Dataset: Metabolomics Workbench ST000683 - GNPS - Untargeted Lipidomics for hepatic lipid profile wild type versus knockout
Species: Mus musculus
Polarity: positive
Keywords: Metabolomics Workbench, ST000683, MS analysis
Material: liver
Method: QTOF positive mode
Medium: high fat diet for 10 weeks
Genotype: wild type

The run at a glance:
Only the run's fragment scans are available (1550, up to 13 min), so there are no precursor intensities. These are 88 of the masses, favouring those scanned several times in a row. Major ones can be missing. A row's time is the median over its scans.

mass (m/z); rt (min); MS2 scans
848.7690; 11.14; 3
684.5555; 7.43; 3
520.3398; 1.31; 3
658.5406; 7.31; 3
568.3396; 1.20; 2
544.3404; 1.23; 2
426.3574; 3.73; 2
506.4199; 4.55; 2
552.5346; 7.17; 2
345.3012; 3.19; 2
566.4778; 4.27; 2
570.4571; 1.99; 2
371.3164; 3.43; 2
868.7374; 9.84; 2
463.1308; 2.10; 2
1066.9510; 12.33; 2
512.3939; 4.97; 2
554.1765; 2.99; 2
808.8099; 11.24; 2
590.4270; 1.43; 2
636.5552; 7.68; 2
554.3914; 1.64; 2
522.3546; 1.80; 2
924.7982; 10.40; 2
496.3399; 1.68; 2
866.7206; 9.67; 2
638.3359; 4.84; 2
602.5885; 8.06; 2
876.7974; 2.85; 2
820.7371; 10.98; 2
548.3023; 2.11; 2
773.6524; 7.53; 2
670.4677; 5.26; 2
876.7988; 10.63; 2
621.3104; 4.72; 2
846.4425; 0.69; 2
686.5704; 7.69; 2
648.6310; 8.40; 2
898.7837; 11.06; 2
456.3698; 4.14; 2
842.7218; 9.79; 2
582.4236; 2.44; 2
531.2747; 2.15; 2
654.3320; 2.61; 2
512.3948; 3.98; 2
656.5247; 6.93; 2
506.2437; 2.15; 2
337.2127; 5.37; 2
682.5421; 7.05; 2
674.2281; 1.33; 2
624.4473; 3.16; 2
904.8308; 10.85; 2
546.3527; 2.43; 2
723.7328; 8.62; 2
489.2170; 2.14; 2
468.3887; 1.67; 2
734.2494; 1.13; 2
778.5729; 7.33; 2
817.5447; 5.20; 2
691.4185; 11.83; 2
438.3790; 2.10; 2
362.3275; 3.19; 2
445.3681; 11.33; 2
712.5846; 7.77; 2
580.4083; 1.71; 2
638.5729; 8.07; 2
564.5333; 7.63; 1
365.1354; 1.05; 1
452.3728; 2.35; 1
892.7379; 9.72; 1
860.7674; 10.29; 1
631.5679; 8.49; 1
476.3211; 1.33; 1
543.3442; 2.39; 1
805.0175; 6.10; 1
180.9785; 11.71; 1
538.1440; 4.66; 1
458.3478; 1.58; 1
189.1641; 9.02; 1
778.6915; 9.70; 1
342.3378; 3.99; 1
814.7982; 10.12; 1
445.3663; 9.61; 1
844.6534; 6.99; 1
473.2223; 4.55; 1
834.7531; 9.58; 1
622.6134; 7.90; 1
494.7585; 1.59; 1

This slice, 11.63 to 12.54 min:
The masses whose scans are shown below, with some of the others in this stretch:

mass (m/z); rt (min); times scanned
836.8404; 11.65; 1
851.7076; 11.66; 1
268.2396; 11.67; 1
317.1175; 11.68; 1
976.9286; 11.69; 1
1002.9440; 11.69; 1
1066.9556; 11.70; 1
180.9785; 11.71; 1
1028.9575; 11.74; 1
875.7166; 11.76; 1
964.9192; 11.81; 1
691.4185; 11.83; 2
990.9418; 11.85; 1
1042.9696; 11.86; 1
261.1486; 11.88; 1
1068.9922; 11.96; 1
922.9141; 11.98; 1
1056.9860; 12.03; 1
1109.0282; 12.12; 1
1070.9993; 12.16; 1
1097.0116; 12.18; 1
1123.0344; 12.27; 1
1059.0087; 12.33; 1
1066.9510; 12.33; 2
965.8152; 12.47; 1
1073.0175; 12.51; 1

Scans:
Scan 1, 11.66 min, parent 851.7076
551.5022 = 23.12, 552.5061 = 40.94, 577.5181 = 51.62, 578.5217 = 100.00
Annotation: Best ion formula, uncertain: C53H96NaO6+.

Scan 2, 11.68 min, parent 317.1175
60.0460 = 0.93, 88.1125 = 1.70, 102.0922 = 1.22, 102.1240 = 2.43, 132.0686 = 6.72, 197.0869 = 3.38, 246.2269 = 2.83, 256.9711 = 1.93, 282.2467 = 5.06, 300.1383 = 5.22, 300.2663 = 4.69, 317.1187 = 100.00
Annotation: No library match. No confident formula. By mass alone: 102.0922 C5H12NO+, 88.1125 C5H14N+.

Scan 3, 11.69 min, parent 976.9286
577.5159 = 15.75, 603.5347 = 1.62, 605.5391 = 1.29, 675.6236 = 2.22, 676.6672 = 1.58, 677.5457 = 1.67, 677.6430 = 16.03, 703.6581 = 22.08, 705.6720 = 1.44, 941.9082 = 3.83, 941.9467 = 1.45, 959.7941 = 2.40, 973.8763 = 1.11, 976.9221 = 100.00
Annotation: Lipid: TG 59:1 (C62H118O6, [M+NH4]+).
Peaks: 577.5159: C37H69O4+; 677.6430: C44H85O4+; 703.6581: C46H87O4+; 705.6720: C46H89O4+; 941.9082: C62H119NO4+•; 976.9221: precursor

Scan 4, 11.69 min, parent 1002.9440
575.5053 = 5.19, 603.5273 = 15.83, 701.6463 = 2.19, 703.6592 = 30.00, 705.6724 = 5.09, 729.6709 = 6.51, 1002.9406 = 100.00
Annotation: Best ion formula, uncertain: C64H124NO6+.
Peaks: 575.5053: C37H67O4+; 701.6463: C46H85O4+; 703.6592: C46H87O4+; 705.6724: C46H89O4+; 1002.9406: precursor

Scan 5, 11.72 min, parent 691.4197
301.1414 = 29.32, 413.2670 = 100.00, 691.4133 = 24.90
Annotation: Best ion formula, uncertain: C40H60NaO8+. This scan alone may not settle the call. Confidence 0.72.
Peaks: 301.1414: C16H22NaO4+; 691.4133: precursor

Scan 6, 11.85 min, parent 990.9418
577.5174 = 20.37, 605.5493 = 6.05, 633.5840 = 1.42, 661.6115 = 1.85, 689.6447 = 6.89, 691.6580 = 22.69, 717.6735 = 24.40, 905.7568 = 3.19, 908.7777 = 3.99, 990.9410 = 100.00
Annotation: triacylglycerol; TG 60:1; C63H120O6; [M+NH4]+.
Peaks: 577.5174: C37H69O4+; 605.5493: C39H73O4+; 633.5840: C41H77O4+; 661.6115: C43H81O4+; 689.6447: C45H85O4+; 691.6580: C45H87O4+; 717.6735: C47H89O4+; 990.9410: precursor

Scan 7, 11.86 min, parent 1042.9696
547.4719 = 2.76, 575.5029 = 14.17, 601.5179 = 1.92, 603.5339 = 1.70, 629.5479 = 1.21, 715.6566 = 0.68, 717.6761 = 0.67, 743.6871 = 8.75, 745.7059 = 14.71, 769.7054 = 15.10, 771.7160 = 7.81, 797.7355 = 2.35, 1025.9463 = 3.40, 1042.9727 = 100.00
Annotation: The ion is C67H128NO6+. Confidence 0.93. Likely class: Glycerolipids.
Peaks: 575.5029: C37H67O4+; 601.5179: C39H69O4+; 603.5339: C39H71O4+; 629.5479: C41H73O4+; 715.6566: C47H87O4+; 717.6761: C47H89O4+; 743.6871: C49H91O4+; 745.7059: C49H93O4+; 769.7054: C51H93O4+; 771.7160: C50H93NO4+•; 797.7355: C53H97O4+; 1025.9463: C67H125O6+; 1042.9727: precursor

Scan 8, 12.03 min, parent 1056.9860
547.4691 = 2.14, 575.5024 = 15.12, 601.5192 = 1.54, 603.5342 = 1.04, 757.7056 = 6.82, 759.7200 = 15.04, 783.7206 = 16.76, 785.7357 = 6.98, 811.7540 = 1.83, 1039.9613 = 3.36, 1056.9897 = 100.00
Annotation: Best ion formula, uncertain: C68H130NO6+.
Peaks: 601.5192: C39H69O4+; 603.5342: C39H71O4+; 757.7056: C50H93O4+; 759.7200: C50H95O4+; 783.7206: C52H95O4+; 785.7357: C52H97O4+; 811.7540: C54H99O4+; 1039.9613: C68H127O6+; 1056.9897: precursor

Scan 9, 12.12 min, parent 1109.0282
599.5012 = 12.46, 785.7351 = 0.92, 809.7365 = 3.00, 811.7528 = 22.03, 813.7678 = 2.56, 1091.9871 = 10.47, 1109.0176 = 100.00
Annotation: C72H134NO6+; most likely C72H130O6 as [M+NH4]+. No structure assigned. Confidence 0.90. Likely class: Glycerolipids.
Peaks: 785.7351: C52H97O4+; 809.7365: C54H97O4+; 811.7528: C54H99O4+; 813.7678: C54H101O4+; 1109.0176: precursor

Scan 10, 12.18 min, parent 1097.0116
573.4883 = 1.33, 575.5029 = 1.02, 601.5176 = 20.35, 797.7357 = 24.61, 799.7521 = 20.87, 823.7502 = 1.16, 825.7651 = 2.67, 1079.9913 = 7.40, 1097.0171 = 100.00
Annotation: C71H134NO6+; most likely C71H130O6 as [M+NH4]+. No structure assigned. Confidence 0.98.
Peaks: 797.7357: C53H97O4+; 799.7521: C53H99O4+; 823.7502: C55H99O4+; 825.7651: C55H101O4+; 1079.9913: C71H131O6+; 1097.0171: precursor

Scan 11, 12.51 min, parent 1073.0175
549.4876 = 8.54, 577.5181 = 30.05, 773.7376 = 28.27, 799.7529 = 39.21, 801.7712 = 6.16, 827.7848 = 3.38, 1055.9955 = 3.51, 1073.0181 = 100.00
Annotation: Best ion formula, uncertain: C69H134NO6+.
Peaks: 773.7376: C51H97O4+; 799.7529: C53H99O4+; 801.7712: C53H101O4+; 827.7848: C55H103O4+; 1055.9955: C69H131O6+; 1073.0181: precursor

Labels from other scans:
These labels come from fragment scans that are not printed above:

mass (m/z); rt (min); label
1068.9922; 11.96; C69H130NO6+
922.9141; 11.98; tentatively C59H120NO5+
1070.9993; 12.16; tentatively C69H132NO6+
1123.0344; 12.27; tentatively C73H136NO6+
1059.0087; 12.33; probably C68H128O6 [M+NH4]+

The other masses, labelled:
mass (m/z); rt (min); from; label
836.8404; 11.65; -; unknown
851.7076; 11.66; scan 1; tentatively C53H96NaO6+
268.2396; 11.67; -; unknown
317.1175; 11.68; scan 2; unknown
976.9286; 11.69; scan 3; TG 59:1, C62H118O6 [M+NH4]+
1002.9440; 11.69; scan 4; tentatively C64H124NO6+
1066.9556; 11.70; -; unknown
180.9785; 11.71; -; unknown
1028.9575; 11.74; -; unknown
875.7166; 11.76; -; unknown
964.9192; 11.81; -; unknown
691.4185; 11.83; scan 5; tentatively C40H60NaO8+
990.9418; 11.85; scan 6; TG 60:1, C63H120O6 [M+NH4]+
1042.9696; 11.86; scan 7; C67H128NO6+
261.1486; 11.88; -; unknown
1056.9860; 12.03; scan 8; tentatively C68H130NO6+
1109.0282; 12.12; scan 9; probably C72H130O6 [M+NH4]+
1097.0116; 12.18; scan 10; probably C71H130O6 [M+NH4]+
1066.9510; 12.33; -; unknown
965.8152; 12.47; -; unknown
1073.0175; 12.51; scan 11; tentatively C69H134NO6+